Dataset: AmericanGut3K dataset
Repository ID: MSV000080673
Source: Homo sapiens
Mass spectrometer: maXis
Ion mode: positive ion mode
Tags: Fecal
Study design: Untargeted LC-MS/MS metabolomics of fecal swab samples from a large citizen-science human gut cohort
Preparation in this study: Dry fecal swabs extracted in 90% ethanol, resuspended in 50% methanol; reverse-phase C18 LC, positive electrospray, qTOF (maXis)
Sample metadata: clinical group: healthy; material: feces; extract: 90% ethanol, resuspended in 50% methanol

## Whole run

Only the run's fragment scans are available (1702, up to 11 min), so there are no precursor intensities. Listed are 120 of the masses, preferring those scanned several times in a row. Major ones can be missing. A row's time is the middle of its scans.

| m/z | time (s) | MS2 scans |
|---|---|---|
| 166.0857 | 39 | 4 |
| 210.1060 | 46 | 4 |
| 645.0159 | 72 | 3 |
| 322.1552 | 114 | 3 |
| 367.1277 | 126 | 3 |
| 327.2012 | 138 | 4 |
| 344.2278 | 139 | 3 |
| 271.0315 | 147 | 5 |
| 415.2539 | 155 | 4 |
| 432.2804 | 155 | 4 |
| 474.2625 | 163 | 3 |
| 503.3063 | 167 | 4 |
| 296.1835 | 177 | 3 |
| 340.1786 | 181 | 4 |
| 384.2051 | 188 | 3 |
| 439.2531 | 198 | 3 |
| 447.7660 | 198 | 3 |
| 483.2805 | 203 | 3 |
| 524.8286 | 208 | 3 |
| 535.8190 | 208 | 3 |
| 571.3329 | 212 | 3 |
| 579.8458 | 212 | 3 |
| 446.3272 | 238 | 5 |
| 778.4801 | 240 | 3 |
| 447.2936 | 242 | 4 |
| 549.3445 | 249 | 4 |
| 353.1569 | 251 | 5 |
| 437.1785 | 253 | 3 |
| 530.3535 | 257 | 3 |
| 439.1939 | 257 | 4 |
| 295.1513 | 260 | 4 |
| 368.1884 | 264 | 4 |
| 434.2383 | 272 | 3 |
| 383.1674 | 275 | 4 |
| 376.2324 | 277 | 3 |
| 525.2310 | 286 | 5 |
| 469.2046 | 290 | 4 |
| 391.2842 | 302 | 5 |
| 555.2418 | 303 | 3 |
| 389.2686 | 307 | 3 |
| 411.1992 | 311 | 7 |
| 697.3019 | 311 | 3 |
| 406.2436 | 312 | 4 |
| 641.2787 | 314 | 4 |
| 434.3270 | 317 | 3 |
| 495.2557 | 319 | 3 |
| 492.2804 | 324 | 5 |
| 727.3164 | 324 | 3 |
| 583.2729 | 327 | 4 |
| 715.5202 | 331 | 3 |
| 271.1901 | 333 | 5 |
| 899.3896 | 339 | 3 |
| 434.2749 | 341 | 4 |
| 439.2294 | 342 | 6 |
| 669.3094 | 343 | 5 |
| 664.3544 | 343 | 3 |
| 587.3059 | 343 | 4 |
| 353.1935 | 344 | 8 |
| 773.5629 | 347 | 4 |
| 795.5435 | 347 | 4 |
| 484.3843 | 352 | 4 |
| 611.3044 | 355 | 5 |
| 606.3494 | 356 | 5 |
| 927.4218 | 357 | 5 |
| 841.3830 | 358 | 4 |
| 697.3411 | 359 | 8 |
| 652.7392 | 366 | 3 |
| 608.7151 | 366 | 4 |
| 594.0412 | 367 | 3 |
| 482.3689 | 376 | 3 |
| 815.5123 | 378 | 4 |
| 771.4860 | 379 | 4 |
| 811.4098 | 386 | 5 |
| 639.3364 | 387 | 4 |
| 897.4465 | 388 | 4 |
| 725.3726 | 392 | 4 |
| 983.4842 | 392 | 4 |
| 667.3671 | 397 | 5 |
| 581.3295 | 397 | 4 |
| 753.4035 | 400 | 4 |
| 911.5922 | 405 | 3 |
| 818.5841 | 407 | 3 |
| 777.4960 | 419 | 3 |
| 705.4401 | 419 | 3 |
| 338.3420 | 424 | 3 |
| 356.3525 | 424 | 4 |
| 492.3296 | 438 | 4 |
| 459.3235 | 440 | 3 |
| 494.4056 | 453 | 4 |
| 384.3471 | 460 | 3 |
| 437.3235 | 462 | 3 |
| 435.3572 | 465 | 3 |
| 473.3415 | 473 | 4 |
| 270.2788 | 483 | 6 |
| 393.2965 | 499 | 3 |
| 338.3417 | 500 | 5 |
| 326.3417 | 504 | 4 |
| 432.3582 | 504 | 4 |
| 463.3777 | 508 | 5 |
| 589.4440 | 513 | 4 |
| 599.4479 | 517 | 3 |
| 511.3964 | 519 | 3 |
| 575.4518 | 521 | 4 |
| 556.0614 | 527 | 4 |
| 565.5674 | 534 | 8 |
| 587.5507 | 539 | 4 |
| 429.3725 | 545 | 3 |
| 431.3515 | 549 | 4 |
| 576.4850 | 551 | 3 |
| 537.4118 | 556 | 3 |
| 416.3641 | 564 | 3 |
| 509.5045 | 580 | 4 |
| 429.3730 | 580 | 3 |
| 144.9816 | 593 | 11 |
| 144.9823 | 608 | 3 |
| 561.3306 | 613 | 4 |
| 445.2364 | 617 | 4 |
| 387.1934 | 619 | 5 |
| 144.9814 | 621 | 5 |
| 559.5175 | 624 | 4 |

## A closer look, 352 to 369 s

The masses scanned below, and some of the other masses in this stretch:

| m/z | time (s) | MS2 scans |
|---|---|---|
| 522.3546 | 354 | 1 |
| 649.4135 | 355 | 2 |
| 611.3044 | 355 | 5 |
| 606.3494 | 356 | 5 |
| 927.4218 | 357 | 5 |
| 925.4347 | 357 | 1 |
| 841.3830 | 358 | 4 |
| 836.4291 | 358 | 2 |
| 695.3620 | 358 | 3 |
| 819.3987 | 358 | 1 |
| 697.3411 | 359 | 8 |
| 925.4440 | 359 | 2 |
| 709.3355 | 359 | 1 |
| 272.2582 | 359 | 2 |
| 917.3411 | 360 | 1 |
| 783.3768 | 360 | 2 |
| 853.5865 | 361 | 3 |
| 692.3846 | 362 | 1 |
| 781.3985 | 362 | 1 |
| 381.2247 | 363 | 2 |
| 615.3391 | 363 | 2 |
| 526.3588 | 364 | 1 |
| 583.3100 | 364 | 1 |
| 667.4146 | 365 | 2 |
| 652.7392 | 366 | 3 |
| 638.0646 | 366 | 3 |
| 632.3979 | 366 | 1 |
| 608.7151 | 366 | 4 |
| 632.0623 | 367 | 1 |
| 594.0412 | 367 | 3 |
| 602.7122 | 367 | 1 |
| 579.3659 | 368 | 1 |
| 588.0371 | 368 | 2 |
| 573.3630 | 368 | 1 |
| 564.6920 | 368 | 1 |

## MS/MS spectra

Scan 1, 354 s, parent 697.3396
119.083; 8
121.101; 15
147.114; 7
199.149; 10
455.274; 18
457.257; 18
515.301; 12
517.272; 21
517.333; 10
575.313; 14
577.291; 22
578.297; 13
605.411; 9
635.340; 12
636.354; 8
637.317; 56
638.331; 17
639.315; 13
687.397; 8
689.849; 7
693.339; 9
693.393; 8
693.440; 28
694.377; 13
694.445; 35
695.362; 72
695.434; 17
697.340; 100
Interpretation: Tentative composition C33H54NaO14+. A better scan would help confirm this.

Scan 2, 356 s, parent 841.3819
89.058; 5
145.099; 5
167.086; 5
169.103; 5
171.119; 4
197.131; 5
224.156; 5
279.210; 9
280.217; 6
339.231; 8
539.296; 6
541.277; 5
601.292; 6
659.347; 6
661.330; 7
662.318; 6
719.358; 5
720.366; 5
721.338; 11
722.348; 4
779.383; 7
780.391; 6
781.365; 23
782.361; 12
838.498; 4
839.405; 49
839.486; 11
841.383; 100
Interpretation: Tentative composition C41H54N8NaO10+. A better scan would help confirm this. Confidence 0.78.
Fragment ions: 167.086: C13H11+ | 279.210: C21H27+ | 779.383: C40H52N8NaO7+ (CH2O3 lost) | 782.361: C40H51N6NaO9+• | 841.383: precursor

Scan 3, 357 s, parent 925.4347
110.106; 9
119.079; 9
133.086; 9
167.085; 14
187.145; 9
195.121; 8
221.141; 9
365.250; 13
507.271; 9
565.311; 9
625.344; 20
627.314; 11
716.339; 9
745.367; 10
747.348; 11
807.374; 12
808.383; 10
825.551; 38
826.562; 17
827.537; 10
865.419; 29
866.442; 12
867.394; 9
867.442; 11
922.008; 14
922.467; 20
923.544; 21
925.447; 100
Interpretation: Tentative composition C44H70NaO19+. A better scan would help confirm this.

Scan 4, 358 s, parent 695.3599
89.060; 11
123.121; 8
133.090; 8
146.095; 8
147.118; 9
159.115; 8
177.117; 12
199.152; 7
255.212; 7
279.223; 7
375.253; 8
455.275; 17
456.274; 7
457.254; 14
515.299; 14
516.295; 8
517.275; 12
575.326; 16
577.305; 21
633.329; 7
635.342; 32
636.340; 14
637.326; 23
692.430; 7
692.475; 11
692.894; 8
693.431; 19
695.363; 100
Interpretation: Tentative composition C36H55O13+. A better scan would help confirm this.

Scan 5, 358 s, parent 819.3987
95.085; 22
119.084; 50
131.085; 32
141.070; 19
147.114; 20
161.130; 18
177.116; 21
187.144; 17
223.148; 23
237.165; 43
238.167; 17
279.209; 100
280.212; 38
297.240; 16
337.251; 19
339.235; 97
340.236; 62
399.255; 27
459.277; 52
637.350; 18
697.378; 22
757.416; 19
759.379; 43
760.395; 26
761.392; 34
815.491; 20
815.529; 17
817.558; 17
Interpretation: Tentative composition C39H63O18+. A better scan would help confirm this. Confidence 0.76.
Fragment ions: 95.085: C7H11+ | 119.084: C9H11+ | 131.085: C10H11+ | 141.070: C11H9+ | 223.148: C17H19+ | 279.209: C21H27+ | 337.251: C24H33O+ | 339.235: C16H35O7+ | 399.255: C25H35O4+ | 459.277: C20H43O11+ | 697.378: C36H57O13+ | 759.379: C37H59O16+ (C2H4O2 lost) | 761.392: C37H61O16+ (C2H2O2 lost)

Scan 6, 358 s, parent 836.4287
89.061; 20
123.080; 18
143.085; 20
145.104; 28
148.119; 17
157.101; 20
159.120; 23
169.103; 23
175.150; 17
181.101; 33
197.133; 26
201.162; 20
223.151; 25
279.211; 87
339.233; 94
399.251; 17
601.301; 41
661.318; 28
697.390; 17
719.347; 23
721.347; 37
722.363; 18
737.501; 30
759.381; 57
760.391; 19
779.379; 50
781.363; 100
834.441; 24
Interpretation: Tentative composition C39H66NO18+. Another ion of the same compound would help confirm this. Confidence 0.64.
Fragment ions: 123.080: C8H11O+ | 143.085: C11H11+ | 157.101: C12H13+ | 181.101: C14H13+ | 197.133: C15H17+ | 279.211: C21H27+ | 339.233: C23H31O2+ | 399.251: C25H35O4+ | 697.390: C32H59NO15+• | 719.347: C34H55O16+ | 721.347: C33H55NO16+• | 759.381: C37H59O16+ (C2H7NO2 lost) | 760.391: C33H62NO18+ (C6H4 lost)

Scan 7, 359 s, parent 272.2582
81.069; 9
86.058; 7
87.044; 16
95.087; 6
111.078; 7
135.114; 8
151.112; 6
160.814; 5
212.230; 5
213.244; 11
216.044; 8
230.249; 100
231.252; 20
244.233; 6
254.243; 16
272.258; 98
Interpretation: Composition C16H34NO2+; not identified further. A better scan would help confirm this. Confidence 0.94.
Chance of each structure for C16H33NO2 [M+H]+: N-dodecyl-N-(2-hydroxyethyl)acetamide, CCCCCCCCCCCCN(CCO)C(C)=O: 12% | other: 88%
Fragment ions: 81.069: C6H9+ | 87.044: C4H7O2+ | 230.249: C14H32NO+ (C2H2O lost) | 272.258: precursor

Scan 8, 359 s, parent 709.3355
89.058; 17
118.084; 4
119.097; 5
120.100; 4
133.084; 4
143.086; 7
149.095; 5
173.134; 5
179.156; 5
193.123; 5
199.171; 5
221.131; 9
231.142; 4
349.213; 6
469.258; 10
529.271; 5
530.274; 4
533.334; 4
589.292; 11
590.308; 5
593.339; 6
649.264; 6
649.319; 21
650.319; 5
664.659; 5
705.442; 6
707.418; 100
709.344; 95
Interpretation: Tentative composition C34H54NaO14+. A better scan would help confirm this.

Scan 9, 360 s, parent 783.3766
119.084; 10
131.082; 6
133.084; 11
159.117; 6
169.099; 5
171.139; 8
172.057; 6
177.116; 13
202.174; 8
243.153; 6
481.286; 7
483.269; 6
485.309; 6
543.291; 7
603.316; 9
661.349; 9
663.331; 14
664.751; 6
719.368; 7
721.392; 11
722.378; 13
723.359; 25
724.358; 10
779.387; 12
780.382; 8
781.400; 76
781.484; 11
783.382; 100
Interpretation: Mass differences fit C6H12O6 to 603.316. Fragments with one fitting formula: 159.117 C12H15+.

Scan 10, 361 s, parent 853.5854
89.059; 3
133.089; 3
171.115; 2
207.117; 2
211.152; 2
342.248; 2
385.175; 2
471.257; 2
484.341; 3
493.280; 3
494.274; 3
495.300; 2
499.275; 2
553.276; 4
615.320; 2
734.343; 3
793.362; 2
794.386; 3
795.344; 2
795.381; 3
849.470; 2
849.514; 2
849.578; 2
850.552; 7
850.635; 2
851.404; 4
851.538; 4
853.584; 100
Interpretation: Composition C42H86NaO15+; not identified further. Another ion of the same compound would help confirm this.

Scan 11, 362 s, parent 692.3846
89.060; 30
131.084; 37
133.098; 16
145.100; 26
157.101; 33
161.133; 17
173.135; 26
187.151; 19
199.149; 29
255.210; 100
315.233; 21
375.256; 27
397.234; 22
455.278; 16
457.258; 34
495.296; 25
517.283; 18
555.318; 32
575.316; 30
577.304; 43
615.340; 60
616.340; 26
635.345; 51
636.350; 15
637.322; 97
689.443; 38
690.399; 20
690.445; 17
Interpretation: Tentative composition C33H58NO14+. A better scan would help confirm this.

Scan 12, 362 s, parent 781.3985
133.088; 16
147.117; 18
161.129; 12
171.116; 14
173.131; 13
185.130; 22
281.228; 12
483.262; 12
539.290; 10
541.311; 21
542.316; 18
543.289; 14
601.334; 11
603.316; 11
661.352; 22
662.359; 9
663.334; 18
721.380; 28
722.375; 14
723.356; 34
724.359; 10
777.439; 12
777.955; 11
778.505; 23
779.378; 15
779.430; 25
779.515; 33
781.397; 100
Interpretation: Mass differences fit C6H12O6 to 601.334. Fragments with one fitting formula: 147.117 C11H15+.

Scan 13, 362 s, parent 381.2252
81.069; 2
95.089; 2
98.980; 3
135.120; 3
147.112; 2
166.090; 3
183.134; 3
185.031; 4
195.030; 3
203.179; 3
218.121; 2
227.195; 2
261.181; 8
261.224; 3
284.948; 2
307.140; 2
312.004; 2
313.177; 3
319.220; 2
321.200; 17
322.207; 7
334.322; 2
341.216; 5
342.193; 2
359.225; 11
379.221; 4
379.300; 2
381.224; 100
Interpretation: Tentative composition C19H34NaO6+.

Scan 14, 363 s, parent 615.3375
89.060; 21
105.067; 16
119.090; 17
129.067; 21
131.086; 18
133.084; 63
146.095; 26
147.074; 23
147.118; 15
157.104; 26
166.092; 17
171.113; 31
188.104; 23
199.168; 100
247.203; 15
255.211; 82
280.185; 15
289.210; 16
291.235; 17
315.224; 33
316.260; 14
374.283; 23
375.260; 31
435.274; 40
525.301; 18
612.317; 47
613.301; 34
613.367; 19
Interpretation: Tentative composition C31H51O12+. A better scan would help confirm this.

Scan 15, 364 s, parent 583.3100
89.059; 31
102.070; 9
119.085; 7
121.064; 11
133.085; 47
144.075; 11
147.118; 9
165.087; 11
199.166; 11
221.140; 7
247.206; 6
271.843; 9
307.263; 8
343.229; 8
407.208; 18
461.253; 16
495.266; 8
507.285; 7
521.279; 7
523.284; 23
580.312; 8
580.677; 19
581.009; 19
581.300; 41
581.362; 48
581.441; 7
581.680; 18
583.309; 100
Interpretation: Tentative composition C30H47O11+.

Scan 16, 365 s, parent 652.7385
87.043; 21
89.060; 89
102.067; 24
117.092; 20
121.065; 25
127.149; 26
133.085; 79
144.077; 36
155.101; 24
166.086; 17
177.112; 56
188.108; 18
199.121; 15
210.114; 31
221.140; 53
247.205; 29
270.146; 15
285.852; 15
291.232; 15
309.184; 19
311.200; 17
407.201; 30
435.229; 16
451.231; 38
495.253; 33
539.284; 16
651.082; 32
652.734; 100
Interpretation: Fragments with one fitting formula: 127.149 C9H19+, 121.065 C8H9O+, 89.060 C4H9O2+.

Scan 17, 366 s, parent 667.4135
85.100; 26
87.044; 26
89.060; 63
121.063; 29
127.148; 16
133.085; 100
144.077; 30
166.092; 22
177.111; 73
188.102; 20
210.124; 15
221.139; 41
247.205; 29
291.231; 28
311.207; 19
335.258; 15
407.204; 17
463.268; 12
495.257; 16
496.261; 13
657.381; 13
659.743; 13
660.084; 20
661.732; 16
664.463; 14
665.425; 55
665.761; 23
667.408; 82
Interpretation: Fragments with one fitting formula: 127.148 C9H19+, 89.060 C4H9O2+, 87.044 C4H7O2+, 85.100 C6H13+.

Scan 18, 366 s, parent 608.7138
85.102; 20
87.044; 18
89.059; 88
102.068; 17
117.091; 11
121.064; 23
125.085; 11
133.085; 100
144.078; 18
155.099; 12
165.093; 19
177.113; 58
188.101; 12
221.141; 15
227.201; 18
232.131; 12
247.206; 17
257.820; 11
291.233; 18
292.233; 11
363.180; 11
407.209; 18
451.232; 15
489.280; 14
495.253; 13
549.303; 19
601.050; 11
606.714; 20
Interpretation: Fragments with one fitting formula: 117.091 C6H13O2+, 89.059 C4H9O2+, 87.044 C4H7O2+, 85.102 C6H13+.

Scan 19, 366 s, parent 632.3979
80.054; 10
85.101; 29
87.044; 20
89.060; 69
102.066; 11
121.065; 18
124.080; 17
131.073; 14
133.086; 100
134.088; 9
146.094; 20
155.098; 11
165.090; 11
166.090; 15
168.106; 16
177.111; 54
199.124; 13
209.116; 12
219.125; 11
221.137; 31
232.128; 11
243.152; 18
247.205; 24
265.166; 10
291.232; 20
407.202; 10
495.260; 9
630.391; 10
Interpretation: Fragments with one fitting formula: 89.060 C4H9O2+, 87.044 C4H7O2+, 85.101 C6H13+.

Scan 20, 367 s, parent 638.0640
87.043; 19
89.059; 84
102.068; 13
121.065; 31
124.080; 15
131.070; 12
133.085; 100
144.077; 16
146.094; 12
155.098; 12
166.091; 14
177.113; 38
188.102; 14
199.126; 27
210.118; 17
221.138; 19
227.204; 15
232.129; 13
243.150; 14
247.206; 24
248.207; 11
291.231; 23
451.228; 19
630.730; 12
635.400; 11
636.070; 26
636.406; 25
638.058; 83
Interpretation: Fragments with one fitting formula: 89.059 C4H9O2+, 87.043 C4H7O2+.

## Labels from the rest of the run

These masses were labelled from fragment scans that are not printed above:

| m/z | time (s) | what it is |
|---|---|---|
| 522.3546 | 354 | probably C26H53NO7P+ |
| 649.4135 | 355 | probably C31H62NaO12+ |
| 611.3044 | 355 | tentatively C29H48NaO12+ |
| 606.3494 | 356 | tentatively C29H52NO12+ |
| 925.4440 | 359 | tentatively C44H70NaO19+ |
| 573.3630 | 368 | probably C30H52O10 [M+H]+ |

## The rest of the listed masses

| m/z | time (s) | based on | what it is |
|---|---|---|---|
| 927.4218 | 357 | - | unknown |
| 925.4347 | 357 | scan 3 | tentatively C44H70NaO19+ |
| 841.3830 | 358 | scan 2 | tentatively C41H54N8NaO10+ |
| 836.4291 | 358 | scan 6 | tentatively C39H66NO18+ |
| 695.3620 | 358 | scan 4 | tentatively C36H55O13+ |
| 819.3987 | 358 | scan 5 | tentatively C39H63O18+ |
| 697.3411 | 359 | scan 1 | tentatively C33H54NaO14+ |
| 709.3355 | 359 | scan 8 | tentatively C34H54NaO14+ |
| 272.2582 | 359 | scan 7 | probably C16H34NO2+ |
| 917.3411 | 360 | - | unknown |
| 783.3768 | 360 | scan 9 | unknown |
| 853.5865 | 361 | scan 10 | probably C42H86NaO15+ |
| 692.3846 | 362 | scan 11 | tentatively C33H58NO14+ |
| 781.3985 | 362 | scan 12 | unknown |
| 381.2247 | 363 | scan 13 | tentatively C19H34NaO6+ |
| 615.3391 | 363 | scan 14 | tentatively C31H51O12+ |
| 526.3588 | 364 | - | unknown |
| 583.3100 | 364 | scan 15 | tentatively C30H47O11+ |
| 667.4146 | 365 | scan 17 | unknown |
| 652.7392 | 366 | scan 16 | unknown |
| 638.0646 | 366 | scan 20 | unknown |
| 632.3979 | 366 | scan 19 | unknown |
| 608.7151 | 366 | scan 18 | unknown |
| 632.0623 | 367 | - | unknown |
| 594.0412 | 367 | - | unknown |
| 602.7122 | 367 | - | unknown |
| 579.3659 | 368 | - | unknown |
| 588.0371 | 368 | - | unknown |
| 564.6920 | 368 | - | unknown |